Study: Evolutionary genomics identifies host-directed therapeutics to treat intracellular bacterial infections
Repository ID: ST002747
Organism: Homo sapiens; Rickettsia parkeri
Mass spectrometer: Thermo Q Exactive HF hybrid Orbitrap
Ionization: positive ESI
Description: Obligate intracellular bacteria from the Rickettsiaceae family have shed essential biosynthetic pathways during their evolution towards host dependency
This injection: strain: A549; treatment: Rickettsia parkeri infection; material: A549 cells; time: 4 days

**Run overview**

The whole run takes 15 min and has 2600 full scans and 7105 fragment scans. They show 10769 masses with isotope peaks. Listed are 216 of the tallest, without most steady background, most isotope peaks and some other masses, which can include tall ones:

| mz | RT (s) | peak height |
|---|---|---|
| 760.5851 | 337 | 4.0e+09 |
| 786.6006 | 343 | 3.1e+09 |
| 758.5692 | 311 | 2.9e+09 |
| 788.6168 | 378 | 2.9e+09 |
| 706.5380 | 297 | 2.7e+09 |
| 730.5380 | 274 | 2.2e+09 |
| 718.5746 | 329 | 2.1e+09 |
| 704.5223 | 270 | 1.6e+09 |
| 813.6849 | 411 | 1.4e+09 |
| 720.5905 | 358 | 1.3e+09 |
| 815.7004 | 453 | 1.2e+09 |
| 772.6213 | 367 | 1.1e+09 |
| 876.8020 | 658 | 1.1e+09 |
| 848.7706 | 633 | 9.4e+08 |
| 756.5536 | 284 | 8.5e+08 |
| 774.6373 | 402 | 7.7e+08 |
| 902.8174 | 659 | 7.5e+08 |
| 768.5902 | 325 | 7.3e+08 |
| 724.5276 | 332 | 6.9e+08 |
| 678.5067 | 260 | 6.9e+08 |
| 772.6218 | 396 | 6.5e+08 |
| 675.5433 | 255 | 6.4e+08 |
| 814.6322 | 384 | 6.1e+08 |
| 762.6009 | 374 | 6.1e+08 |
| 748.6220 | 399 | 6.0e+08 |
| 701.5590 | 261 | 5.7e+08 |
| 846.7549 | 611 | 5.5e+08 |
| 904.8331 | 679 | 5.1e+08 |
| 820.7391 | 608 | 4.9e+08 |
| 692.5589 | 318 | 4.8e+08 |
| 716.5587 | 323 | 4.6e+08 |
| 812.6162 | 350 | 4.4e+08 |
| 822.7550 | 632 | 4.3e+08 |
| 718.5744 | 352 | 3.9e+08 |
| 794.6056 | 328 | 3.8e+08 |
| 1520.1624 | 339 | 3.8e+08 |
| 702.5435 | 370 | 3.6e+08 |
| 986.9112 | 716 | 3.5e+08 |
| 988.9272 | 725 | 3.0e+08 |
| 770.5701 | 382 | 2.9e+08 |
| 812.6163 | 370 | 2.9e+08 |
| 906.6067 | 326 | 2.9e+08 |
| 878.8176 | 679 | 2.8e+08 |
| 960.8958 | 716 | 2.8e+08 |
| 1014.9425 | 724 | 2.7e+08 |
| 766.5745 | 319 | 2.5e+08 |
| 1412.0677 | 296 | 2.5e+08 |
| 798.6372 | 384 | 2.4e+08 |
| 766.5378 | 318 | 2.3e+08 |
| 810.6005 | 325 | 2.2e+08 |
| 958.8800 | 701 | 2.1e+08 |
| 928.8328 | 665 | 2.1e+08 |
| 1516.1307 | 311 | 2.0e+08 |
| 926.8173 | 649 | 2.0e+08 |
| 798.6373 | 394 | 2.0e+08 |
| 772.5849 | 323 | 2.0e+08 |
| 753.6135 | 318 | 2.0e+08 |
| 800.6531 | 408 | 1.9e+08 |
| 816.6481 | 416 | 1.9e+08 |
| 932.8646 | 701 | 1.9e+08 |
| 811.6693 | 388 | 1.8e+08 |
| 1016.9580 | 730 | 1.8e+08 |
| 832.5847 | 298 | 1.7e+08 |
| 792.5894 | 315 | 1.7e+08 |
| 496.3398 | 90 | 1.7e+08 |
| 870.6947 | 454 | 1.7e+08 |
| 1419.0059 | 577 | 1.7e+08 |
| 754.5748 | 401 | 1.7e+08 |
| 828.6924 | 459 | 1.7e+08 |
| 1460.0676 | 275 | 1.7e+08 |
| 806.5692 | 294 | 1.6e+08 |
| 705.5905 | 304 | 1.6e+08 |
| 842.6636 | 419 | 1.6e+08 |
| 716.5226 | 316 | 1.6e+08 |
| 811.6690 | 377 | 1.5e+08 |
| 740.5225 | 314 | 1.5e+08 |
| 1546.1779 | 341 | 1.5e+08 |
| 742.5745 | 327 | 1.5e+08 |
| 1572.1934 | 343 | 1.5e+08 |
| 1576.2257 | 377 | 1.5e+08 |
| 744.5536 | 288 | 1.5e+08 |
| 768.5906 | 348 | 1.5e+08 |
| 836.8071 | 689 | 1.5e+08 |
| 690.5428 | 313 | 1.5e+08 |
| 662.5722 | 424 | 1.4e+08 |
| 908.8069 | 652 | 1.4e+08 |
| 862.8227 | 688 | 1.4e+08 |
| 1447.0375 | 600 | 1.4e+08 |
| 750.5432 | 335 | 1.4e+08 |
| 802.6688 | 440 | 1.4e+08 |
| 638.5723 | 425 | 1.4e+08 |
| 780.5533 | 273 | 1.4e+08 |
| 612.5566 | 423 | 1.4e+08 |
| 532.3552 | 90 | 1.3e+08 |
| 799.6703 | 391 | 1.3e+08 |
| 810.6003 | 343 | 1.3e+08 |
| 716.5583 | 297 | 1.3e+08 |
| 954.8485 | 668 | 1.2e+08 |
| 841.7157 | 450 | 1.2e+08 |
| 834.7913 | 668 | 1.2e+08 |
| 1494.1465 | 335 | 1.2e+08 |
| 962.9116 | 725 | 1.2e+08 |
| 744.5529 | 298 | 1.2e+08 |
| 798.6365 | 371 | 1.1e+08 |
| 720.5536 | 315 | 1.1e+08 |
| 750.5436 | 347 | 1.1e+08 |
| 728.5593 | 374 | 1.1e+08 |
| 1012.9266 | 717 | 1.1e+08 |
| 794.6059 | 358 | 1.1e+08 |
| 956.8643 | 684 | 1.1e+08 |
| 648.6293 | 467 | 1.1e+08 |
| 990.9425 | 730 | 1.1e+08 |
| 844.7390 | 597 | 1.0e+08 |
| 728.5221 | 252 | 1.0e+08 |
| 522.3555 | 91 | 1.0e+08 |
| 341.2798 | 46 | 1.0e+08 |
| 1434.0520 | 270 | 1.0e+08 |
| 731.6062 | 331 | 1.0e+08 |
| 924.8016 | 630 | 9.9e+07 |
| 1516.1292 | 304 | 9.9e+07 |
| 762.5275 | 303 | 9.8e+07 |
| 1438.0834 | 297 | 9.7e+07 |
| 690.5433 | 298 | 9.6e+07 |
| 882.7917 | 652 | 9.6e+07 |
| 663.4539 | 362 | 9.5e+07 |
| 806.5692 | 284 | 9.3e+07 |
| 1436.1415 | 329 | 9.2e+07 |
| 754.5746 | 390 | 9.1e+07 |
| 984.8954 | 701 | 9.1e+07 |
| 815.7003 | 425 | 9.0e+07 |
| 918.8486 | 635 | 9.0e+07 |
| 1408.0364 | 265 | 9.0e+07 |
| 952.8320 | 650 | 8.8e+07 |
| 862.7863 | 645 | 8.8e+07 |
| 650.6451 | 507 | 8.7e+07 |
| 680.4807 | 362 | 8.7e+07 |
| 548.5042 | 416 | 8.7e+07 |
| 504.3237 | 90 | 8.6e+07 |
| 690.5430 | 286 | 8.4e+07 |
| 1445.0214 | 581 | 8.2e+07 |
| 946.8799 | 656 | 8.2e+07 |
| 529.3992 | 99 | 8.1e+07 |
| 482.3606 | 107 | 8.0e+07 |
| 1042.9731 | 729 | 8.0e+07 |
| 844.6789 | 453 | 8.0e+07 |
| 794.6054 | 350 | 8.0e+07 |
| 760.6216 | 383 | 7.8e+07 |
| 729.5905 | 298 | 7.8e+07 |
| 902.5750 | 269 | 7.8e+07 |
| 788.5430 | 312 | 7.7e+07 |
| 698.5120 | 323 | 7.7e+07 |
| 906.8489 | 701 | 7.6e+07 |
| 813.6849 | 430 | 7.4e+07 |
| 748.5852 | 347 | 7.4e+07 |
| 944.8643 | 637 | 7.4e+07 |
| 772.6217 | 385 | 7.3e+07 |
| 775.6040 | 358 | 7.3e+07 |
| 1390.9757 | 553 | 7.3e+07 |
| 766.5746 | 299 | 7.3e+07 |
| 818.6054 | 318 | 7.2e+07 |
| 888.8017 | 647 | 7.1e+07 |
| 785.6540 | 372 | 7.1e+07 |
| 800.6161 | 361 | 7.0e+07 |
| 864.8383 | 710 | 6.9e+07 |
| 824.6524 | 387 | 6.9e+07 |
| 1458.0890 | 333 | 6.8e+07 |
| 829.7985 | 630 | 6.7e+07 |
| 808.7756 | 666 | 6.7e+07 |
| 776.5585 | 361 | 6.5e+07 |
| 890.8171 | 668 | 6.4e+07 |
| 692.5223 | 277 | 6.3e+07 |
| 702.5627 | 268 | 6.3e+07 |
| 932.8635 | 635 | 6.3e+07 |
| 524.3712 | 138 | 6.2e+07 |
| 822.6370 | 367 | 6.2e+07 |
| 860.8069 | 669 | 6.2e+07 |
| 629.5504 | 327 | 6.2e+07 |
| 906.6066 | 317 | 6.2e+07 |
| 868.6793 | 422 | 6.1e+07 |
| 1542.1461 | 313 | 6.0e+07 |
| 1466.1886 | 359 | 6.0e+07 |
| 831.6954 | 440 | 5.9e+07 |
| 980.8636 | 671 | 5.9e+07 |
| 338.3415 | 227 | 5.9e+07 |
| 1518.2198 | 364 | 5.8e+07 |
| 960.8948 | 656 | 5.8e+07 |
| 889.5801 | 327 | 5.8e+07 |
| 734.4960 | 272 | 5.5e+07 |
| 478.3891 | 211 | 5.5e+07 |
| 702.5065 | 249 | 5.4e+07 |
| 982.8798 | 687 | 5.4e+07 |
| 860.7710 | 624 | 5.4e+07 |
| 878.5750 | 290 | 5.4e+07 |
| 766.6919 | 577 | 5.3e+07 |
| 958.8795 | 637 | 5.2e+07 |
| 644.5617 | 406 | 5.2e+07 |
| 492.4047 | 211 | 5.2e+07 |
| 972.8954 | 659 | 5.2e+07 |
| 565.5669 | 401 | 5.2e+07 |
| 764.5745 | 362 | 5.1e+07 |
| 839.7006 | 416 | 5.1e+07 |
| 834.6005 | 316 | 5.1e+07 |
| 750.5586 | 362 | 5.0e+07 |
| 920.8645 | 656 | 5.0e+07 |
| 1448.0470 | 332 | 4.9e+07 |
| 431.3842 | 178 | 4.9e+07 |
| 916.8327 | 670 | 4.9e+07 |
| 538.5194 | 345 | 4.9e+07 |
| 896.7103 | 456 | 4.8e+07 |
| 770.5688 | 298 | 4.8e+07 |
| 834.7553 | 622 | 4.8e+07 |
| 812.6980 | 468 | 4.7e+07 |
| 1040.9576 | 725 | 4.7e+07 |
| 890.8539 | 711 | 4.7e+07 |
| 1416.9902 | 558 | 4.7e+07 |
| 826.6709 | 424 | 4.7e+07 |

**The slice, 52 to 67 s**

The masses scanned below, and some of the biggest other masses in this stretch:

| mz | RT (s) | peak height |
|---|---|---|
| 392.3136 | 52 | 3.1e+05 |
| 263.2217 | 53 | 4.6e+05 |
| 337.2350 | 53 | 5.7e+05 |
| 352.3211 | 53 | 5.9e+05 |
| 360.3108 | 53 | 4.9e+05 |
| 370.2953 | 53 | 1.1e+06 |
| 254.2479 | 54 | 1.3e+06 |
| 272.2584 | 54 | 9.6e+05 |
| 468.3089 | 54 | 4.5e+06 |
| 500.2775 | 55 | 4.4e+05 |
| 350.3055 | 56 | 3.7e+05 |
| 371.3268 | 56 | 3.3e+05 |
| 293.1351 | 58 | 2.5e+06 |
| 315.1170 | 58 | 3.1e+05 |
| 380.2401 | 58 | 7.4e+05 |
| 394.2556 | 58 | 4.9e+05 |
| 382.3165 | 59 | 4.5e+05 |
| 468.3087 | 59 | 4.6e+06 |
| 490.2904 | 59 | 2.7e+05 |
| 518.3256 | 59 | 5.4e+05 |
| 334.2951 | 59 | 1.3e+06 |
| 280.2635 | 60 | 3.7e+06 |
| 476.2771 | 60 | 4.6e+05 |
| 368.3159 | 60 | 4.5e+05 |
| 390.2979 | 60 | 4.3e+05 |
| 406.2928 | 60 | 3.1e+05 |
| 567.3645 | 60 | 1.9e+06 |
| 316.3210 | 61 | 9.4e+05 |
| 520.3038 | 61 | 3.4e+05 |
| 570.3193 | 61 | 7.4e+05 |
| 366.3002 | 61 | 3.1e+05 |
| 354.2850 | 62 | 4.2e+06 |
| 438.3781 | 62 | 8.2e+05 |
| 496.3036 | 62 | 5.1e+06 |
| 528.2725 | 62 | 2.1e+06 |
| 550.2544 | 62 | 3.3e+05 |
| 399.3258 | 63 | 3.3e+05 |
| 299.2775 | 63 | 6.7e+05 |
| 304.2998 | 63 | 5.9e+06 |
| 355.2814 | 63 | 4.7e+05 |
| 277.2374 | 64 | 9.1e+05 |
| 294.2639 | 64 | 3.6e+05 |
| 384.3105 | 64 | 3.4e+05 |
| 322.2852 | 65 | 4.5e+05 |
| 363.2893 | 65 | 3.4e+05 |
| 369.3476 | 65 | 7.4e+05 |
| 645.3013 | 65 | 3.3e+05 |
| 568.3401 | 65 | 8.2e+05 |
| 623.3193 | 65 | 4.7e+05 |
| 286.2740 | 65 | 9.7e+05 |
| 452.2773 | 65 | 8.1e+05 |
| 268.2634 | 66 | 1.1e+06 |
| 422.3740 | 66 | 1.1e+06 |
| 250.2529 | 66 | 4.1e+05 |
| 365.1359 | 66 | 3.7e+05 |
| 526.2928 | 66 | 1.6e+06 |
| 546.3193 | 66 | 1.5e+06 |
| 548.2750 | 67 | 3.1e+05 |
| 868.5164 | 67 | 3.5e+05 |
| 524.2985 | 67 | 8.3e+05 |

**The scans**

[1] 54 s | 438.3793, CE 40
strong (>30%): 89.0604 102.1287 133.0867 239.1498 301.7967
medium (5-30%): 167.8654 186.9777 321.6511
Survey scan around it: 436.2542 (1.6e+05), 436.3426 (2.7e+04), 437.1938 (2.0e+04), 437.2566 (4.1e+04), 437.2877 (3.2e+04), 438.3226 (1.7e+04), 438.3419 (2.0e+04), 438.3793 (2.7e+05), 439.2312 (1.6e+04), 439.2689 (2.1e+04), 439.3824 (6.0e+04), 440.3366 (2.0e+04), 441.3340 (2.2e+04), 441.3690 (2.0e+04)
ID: Ion formula probably C23H52NO6+.
Annotated peaks: m/z 239.1498 C10H23O6+

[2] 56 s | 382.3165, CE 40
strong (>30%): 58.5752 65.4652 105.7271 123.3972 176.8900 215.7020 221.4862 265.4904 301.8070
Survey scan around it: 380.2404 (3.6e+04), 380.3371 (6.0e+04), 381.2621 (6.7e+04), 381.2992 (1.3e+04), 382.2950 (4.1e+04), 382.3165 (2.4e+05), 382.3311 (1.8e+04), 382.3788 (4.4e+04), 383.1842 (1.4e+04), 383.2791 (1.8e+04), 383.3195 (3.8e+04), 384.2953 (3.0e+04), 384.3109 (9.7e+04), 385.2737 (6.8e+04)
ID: Ion formula probably C19H44NO6+. A better scan would help confirm this. Much of the strong signal is not assigned to this ion.

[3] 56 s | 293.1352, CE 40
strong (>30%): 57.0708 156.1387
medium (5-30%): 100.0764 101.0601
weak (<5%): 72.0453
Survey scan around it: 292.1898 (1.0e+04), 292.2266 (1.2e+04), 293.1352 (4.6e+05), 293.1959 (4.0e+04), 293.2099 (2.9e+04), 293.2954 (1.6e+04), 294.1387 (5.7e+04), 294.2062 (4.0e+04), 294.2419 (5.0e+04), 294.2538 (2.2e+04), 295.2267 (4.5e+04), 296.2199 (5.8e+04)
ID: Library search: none. Formula: undetermined. Fragments with one fitting formula: 101.0601 C5H9O2+, 100.0764 C5H10NO+.

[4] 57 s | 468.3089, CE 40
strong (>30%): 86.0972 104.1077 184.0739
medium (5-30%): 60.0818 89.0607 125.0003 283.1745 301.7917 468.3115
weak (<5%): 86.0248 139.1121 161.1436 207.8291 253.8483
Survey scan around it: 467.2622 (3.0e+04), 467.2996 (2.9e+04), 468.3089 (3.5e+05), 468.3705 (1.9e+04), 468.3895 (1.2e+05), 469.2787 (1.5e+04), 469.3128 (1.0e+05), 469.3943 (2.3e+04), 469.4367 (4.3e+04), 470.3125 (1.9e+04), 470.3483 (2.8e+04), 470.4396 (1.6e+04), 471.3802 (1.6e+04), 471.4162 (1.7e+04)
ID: [M+H]+ of LPC 14:0, C22H46NO7P (rule-based lipid annotation). Branching and the place of the chain on the backbone are not determined.
Annotated peaks: m/z 60.0818 C3H10N+; m/z 86.0248 C3H4NO2+; m/z 86.0972 C5H12N+; m/z 89.0607 C4H9O2+; m/z 104.1077 C5H14NO+; m/z 125.0003 C2H6O4P+; m/z 139.1121 C9H15O+; m/z 184.0739 C5H15NO4P+; m/z 468.3115 precursor

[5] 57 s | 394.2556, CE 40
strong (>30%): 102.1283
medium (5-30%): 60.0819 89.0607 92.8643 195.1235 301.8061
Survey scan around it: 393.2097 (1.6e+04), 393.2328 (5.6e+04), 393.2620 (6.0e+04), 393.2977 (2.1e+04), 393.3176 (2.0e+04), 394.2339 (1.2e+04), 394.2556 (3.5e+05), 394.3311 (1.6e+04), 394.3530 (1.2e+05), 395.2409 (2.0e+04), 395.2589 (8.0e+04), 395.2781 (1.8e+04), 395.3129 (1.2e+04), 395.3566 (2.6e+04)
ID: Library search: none. Formula: undetermined. Fragments with one fitting formula: 102.1283 C6H16N+, 89.0607 C4H9O2+.

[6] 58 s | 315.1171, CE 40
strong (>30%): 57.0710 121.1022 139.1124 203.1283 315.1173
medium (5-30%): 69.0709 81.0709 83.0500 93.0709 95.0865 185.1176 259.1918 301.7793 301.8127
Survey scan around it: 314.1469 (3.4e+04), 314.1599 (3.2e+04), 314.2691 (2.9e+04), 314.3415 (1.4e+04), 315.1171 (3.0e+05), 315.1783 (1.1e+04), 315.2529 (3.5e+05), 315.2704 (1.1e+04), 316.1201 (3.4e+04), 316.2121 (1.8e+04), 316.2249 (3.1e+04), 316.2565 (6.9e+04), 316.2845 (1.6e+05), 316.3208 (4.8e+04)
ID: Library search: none. Formula: undetermined. Fragments with one fitting formula: 121.1022 C9H13+, 95.0865 C7H11+, 93.0709 C7H9+, 83.0500 C5H7O+. The spectrum may be mixed.

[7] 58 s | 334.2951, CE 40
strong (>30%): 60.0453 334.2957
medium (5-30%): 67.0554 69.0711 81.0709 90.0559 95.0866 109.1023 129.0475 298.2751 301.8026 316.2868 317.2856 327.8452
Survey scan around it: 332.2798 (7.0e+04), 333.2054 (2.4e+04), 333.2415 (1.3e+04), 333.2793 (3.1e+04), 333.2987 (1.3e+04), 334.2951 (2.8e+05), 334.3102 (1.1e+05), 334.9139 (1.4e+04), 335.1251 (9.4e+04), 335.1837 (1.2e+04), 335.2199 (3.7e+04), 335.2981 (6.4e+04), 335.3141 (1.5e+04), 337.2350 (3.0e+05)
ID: Likely formula C18H39NO4 ([M+H]+, ion C18H40NO4+).
Annotated peaks: m/z 60.0453 C2H6NO+; m/z 67.0554 C5H7+; m/z 69.0711 C5H9+; m/z 81.0709 C6H9+; m/z 90.0559 C3H8NO2+; m/z 95.0866 C7H11+; m/z 109.1023 C8H13+; m/z 298.2751 C18H36NO2+ (loss of 2 H2O); m/z 316.2868 C18H38NO3+ (loss of H2O); m/z 334.2957 precursor

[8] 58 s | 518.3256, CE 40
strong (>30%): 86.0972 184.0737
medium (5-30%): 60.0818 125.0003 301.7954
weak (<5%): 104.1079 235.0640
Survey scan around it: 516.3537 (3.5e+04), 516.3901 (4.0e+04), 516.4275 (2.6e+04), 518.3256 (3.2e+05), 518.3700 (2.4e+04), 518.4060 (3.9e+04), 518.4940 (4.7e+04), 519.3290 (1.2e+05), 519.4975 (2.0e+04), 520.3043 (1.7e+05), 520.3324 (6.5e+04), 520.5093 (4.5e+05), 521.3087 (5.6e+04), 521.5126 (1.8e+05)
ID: [M+H]+ of LPC 18:3, C26H48NO7P (rule-based lipid annotation). Double-bond position and branching are not determined.
Annotated peaks: m/z 60.0818 C3H10N+; m/z 86.0972 C5H12N+; m/z 125.0003 C2H6O4P+; m/z 184.0737 C5H15NO4P+

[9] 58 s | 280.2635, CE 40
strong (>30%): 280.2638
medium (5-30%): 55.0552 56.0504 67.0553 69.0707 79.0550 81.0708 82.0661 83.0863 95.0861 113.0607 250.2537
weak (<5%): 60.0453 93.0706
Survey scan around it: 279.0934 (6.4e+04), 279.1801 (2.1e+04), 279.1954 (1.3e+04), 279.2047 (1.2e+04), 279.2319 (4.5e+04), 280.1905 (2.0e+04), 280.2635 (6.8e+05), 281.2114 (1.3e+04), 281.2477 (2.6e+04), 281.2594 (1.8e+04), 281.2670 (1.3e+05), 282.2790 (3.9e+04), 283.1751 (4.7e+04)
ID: The ion is C18H34NO+.
Annotated peaks: m/z 55.0552 C4H7+; m/z 56.0504 C3H6N+; m/z 60.0453 C2H6NO+; m/z 67.0553 C5H7+; m/z 69.0707 C5H9+; m/z 79.0550 C6H7+; m/z 81.0708 C6H9+; m/z 82.0661 C5H8N+; m/z 83.0863 C6H11+; m/z 93.0706 C7H9+; m/z 95.0861 C7H11+; m/z 250.2537 C17H32N+ (loss of CH2O); m/z 280.2638 precursor

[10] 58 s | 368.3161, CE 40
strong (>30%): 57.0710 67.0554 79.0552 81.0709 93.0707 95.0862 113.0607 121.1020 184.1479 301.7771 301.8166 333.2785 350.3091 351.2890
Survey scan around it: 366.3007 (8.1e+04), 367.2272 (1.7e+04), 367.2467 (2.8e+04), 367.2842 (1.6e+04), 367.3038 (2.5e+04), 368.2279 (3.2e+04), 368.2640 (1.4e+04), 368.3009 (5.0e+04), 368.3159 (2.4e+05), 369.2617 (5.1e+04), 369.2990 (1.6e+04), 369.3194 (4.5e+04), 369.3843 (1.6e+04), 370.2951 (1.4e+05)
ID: The ion is C22H42NO3+.
Annotated peaks: m/z 57.0710 C4H9+; m/z 67.0554 C5H7+; m/z 79.0552 C6H7+; m/z 81.0709 C6H9+; m/z 93.0707 C7H9+; m/z 95.0862 C7H11+; m/z 113.0607 C6H9O2+; m/z 121.1020 C9H13+

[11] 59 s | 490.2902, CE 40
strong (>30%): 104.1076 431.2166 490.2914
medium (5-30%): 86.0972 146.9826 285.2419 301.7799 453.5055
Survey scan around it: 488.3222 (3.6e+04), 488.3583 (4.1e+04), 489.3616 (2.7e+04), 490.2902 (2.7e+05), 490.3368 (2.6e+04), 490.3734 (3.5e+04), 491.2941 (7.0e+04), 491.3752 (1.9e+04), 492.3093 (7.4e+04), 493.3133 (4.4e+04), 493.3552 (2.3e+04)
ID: Elutes with scan 4, and together they fit one molecule, C22H46NO7P, as [M+H]+ there and [M+Na]+ here. [M+Na]+ of LPC 14:0, C22H46NO7P; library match, given at the level the spectrum supports. Branching and the place of the chain on the backbone are not determined.
Annotated peaks: m/z 86.0972 C5H12N+; m/z 104.1076 C5H14NO+; m/z 146.9826 C2H5NaO4P+; m/z 490.2914 precursor

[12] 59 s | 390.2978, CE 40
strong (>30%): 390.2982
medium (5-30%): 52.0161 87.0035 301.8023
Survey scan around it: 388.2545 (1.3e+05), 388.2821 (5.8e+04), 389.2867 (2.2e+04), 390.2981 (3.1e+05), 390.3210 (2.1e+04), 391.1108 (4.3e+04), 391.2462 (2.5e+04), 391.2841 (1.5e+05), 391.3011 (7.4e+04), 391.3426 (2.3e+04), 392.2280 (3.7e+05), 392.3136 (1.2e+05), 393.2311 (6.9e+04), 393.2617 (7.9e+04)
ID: The ion is C22H41NNaO3+. This ion alone may not settle the call.

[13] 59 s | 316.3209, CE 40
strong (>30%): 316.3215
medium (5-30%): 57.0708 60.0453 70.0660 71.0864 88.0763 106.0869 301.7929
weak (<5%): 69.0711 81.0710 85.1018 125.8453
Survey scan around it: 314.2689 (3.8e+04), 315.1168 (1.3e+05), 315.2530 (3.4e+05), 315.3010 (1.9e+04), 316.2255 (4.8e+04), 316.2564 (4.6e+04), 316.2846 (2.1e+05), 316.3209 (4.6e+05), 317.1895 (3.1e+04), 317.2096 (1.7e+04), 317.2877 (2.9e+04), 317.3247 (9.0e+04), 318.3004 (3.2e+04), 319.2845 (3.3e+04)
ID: The ion is C19H42NO2+.
Annotated peaks: m/z 57.0708 C4H9+; m/z 69.0711 C5H9+; m/z 71.0864 C5H11+; m/z 81.0710 C6H9+; m/z 85.1018 C6H13+; m/z 316.3215 precursor

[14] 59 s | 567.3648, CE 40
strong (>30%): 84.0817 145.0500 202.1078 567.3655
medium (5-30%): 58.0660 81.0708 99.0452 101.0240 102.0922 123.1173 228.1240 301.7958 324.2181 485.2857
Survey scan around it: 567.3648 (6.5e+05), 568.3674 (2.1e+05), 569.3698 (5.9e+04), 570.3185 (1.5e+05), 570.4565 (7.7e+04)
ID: Likely formula C30H50N2O8 ([M+H]+, ion C30H51N2O8+).
Annotated peaks: m/z 58.0660 C3H8N+; m/z 81.0708 C6H9+; m/z 84.0817 C5H10N+; m/z 99.0452 C5H7O2+; m/z 101.0240 C4H5O3+; m/z 102.0922 C5H12NO+; m/z 123.1173 C9H15+; m/z 145.0500 C6H9O4+; m/z 202.1078 C9H16NO4+; m/z 228.1240 C11H18NO4+; m/z 324.2181 C18H30NO4+; m/z 567.3655 precursor

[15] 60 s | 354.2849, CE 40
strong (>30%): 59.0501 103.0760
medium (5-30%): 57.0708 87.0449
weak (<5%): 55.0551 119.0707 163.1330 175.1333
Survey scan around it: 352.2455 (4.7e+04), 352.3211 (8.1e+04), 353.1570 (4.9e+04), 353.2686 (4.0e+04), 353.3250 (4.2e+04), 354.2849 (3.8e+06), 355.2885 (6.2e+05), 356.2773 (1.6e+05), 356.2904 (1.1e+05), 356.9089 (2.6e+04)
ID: Likely formula C17H36O6 ([M+NH4]+, ion C17H40NO6+).
Ranked candidates for C17H36O6 [M+NH4]+: CCCCOCCOCCOCOCCOCCOCCCC (0.38); not listed (0.62)
Annotated peaks: m/z 57.0708 C4H9+; m/z 59.0501 C3H7O+; m/z 87.0449 C4H7O2+; m/z 103.0760 C5H11O2+

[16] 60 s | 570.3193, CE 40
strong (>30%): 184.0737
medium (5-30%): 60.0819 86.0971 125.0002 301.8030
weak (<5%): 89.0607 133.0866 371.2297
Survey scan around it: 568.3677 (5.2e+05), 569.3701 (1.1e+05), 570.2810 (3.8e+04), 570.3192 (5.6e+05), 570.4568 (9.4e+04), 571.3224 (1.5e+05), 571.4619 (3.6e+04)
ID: The ion is C29H49NO8P+.
Annotated peaks: m/z 60.0819 C3H10N+; m/z 86.0971 C5H12N+; m/z 125.0002 C2H6O4P+; m/z 184.0737 C5H15NO4P+

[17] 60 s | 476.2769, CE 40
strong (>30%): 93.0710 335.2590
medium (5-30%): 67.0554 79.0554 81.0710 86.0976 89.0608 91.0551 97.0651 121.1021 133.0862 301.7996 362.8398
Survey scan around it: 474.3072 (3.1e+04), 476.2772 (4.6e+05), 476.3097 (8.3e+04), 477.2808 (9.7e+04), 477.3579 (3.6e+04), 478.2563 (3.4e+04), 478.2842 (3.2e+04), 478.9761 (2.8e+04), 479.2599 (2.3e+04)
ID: Lipid: LPE 18:3 (C23H42NO7P, [M+H]+).
Annotated peaks: m/z 67.0554 C5H7+; m/z 79.0554 C6H7+; m/z 81.0710 C6H9+; m/z 89.0608 C4H9O2+; m/z 91.0551 C7H7+; m/z 93.0710 C7H9+; m/z 97.0651 C6H9O+; m/z 121.1021 C9H13+; m/z 133.0862 C6H13O3+

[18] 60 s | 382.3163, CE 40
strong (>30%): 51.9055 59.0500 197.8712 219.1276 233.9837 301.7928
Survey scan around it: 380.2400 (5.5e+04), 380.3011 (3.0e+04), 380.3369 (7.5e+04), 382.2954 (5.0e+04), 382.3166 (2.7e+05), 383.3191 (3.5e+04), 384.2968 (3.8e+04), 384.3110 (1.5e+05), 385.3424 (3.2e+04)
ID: The ion is C19H44NO6+. A better scan would help confirm this. Much of the strong signal is not assigned to this ion.

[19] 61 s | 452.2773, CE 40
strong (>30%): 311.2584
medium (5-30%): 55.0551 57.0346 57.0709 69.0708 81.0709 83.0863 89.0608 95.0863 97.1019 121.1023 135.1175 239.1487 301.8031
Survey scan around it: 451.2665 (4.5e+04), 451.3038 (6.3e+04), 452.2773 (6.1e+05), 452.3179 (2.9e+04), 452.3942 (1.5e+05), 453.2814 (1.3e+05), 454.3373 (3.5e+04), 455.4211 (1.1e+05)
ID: [M+H]+ of LPE 16:1, C21H42NO7P (rule-based lipid annotation).
Annotated peaks: m/z 55.0551 C4H7+; m/z 57.0346 C3H5O+; m/z 57.0709 C4H9+; m/z 69.0708 C5H9+; m/z 81.0709 C6H9+; m/z 83.0863 C6H11+; m/z 89.0608 C4H9O2+; m/z 95.0863 C7H11+; m/z 97.1019 C7H13+; m/z 121.1023 C9H13+; m/z 135.1175 C10H15+

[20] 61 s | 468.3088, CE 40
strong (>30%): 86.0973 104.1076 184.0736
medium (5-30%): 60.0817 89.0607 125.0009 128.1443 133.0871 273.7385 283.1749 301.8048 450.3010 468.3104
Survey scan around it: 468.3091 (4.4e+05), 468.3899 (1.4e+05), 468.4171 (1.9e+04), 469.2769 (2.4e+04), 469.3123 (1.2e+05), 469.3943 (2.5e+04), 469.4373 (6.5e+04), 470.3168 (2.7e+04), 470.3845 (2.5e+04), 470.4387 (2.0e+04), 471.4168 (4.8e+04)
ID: Fragments are those of a lysophosphatidylcholine. Mass fits LPC 14:0, C22H46NO7P, as [M+H]+.
Annotated peaks: m/z 60.0817 C3H10N+; m/z 86.0973 C5H12N+; m/z 89.0607 C4H9O2+; m/z 104.1076 C5H14NO+; m/z 125.0009 C2H6O4P+; m/z 128.1443 C8H18N+; m/z 133.0871 C6H13O3+; m/z 184.0736 C5H15NO4P+; m/z 450.3010 C22H45NO6P+ (loss of H2O); m/z 468.3104 precursor

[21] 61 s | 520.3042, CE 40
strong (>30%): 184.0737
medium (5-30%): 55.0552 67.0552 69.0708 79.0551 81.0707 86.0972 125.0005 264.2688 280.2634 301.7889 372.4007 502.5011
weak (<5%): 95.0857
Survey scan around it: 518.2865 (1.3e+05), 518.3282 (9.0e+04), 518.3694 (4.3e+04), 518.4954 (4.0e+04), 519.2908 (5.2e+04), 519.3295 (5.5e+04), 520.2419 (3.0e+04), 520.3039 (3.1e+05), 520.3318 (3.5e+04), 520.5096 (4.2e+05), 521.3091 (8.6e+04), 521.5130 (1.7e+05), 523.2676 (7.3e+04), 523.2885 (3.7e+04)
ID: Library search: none. Formula: undetermined. Fragments with one fitting formula: 86.0972 C5H12N+, 81.0707 C6H9+, 79.0551 C6H7+, 67.0552 C5H7+. The spectrum may be mixed.

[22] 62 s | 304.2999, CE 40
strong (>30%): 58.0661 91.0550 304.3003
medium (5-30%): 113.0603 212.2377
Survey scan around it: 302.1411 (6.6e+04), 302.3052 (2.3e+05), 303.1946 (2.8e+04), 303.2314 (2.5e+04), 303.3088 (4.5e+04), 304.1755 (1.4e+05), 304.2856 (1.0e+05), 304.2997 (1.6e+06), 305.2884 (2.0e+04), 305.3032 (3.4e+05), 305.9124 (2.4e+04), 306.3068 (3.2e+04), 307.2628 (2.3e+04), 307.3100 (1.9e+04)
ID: [M]+ of C21H38N: Benzododecinium, CCCCCCCCCCCC[N+](C)(C)Cc1ccccc1, or an isomer much like it.
Annotated peaks: m/z 58.0661 C3H8N+; m/z 91.0550 C7H7+; m/z 212.2377 C14H30N+ (loss of C7H8); m/z 304.3003 precursor

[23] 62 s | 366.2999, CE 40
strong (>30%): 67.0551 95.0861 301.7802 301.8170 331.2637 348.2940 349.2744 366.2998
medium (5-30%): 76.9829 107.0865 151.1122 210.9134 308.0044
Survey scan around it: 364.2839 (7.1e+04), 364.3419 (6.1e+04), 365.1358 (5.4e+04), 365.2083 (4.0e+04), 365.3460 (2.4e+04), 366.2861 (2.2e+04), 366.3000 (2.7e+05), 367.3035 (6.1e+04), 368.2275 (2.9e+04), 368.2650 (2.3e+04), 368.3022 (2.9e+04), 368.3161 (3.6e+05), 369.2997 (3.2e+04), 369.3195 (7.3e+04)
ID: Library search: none. Formula: undetermined. Neutral losses: NH3 to 349.2744. Fragments with one fitting formula: 151.1122 C10H15O+, 107.0865 C8H11+, 95.0861 C7H11+, 67.0551 C5H7+.

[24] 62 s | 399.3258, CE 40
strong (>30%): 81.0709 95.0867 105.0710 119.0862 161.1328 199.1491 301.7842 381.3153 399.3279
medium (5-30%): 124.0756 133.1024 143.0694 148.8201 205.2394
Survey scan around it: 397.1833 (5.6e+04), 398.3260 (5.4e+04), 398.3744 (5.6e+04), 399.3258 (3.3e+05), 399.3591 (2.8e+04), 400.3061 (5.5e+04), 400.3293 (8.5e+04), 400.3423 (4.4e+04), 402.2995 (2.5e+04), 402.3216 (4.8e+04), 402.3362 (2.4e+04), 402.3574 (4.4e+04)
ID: The ion is C27H43O2+.
Annotated peaks: m/z 81.0709 C6H9+; m/z 95.0867 C7H11+; m/z 105.0710 C8H9+; m/z 119.0862 C9H11+; m/z 133.1024 C10H13+; m/z 161.1328 C12H17+; m/z 199.1491 C15H19+; m/z 399.3279 precursor

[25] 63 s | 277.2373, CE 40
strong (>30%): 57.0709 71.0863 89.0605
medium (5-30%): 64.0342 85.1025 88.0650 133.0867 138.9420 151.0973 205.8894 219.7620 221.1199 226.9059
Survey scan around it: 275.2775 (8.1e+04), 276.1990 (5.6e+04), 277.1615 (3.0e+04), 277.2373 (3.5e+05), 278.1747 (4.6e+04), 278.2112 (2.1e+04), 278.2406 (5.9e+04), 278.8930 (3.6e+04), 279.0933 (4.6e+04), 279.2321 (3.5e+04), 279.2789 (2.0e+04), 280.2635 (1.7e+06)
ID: [M+H]+ of C15H32O4; best candidate, uncertain: 2-[2-(2-nonoxyethoxy)ethoxy]ethanol, CCCCCCCCCOCCOCCOCCO.
Ranked candidates for C15H32O4 [M+H]+: 2-[2-(2-nonoxyethoxy)ethoxy]ethanol, CCCCCCCCCOCCOCCOCCO (0.62); not listed (0.38)
Annotated peaks: m/z 57.0709 C4H9+; m/z 71.0863 C5H11+; m/z 85.1025 C6H13+; m/z 151.0973 C6H15O4+

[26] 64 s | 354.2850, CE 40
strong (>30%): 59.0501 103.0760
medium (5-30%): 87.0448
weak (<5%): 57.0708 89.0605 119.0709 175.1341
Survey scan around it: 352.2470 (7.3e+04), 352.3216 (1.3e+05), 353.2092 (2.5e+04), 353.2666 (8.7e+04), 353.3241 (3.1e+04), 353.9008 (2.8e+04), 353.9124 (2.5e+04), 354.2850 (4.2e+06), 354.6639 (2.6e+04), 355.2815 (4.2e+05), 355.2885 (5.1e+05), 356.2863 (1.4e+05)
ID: Likely formula C17H36O6 ([M+NH4]+, ion C17H40NO6+). Likely class: Organooxygen compounds.
Ranked candidates for C17H36O6 [M+NH4]+: CCCCOCCOCCOCOCCOCCOCCCC (0.38); not listed (0.62)
Annotated peaks: m/z 57.0708 C4H9+; m/z 59.0501 C3H7O+; m/z 87.0448 C4H7O2+; m/z 103.0760 C5H11O2+

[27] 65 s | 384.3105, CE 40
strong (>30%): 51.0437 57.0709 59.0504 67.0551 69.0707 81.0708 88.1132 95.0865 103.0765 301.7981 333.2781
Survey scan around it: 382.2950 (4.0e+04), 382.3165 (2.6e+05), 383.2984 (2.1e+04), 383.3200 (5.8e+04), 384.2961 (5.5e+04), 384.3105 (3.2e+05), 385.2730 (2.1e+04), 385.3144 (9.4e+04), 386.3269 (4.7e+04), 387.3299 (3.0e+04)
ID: Ion formula probably C22H42NO4+.
Annotated peaks: m/z 57.0709 C4H9+; m/z 59.0504 C3H7O+; m/z 67.0551 C5H7+; m/z 69.0707 C5H9+; m/z 81.0708 C6H9+; m/z 88.1132 C5H14N+; m/z 95.0865 C7H11+; m/z 103.0765 C5H11O2+

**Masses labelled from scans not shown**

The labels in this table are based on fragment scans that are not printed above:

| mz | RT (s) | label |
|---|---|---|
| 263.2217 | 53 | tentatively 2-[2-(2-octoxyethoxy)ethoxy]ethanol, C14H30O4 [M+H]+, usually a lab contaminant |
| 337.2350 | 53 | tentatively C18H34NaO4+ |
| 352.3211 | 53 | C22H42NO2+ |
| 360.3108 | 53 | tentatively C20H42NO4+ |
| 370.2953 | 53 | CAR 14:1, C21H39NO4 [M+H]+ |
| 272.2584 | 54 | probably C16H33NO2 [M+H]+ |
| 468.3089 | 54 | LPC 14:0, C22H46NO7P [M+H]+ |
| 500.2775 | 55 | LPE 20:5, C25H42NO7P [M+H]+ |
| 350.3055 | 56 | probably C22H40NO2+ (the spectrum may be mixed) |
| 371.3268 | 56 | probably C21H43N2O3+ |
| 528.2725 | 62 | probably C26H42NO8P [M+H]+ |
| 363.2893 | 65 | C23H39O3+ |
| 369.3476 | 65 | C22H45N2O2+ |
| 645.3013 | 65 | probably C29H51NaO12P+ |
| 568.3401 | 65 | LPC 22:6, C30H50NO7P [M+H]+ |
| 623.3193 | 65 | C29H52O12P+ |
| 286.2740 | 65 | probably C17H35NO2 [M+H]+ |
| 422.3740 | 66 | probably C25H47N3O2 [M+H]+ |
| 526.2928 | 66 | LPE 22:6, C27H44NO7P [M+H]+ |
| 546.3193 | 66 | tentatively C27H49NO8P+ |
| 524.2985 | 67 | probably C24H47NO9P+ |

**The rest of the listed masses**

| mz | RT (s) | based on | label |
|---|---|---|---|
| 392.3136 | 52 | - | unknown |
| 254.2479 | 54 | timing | probably [M+H-H2O]+ of the molecule that gives 272.2584 (C16H33NO2) |
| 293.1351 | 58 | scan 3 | unknown |
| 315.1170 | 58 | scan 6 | unknown |
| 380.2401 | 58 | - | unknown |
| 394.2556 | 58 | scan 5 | unknown |
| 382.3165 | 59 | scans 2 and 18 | tentatively C19H44NO6+ (the spectrum may be mixed) |
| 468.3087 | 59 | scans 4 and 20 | LPC 14:0, C22H46NO7P [M+H]+ |
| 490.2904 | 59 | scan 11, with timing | probably [M+Na]+ of the molecule that gives 468.3087 (LPC 14:0) |
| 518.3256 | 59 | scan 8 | LPC 18:3, C26H48NO7P [M+H]+ |
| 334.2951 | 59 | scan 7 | probably C18H39NO4 [M+H]+ |
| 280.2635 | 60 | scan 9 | C18H34NO+ |
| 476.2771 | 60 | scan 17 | LPE 18:3, C23H42NO7P [M+H]+ |
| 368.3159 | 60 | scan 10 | C22H42NO3+ |
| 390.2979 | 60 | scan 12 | probably C22H41NNaO3+ |
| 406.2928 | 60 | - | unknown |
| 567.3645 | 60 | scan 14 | probably C30H50N2O8 [M+H]+ |
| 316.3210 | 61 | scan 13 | C19H42NO2+ |
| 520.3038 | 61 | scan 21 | unknown |
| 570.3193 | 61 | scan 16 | C29H49NO8P+ |
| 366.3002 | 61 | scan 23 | unknown |
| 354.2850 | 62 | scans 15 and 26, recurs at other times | probably C17H36O6 [M+NH4]+ (perhaps background, or a peak's tail) |
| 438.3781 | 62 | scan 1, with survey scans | probably an isotope peak of 437.3740, and not the ion that its scan alone suggests |
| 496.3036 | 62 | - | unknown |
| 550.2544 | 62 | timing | probably [M+Na]+ of the molecule that gives 528.2725 (C26H42NO8P) |
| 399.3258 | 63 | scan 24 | C27H43O2+ |
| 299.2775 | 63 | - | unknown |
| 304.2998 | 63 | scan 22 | Benzododecinium or an isomer, C21H38N [M]+, usually a lab contaminant |
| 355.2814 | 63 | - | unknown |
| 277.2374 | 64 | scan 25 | tentatively 2-[2-(2-nonoxyethoxy)ethoxy]ethanol, C15H32O4 [M+H]+, usually a lab contaminant |
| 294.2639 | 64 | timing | probably [M+NH4]+ of the molecule that gives 277.2374 (tentatively 2-[2-(2-nonoxyethoxy)ethoxy]ethanol), usually a lab contaminant |
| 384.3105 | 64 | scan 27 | tentatively C22H42NO4+ |
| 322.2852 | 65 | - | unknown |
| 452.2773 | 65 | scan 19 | LPE 16:1, C21H42NO7P [M+H]+ |
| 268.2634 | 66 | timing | probably [M+H-H2O]+ of the molecule that gives 286.2740 (C17H35NO2) |
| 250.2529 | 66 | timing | probably [M+H-2H2O]+ of the molecule that gives 286.2740 (C17H35NO2) |
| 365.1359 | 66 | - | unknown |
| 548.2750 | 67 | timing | probably [M+Na]+ of the molecule that gives 526.2928 (LPE 22:6) |
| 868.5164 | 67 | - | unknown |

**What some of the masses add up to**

- At 54 s, 2 masses probably come from one molecule, C16H33NO2: 272.2584 [M+H]+ and 254.2479 [M+H-H2O]+.
- At 59 s, 2 masses probably come from one molecule, LPC 14:0 (C22H46NO7P): 468.3087 [M+H]+ and 490.2904 [M+Na]+.
- At 62 s, 2 masses probably come from one molecule, C26H42NO8P: 528.2725 [M+H]+ and 550.2544 [M+Na]+.
- At 64 s, 2 masses probably come from one molecule, tentatively 2-[2-(2-nonoxyethoxy)ethoxy]ethanol (C15H32O4), usually a lab contaminant: 277.2374 [M+H]+ and 294.2639 [M+NH4]+.
- At 65 s, 3 masses probably come from one molecule, C17H35NO2: 286.2740 [M+H]+, 268.2634 [M+H-H2O]+ and 250.2529 [M+H-2H2O]+.
- At 66 s, 2 masses probably come from one molecule, LPE 22:6 (C27H44NO7P): 526.2928 [M+H]+ and 548.2750 [M+Na]+.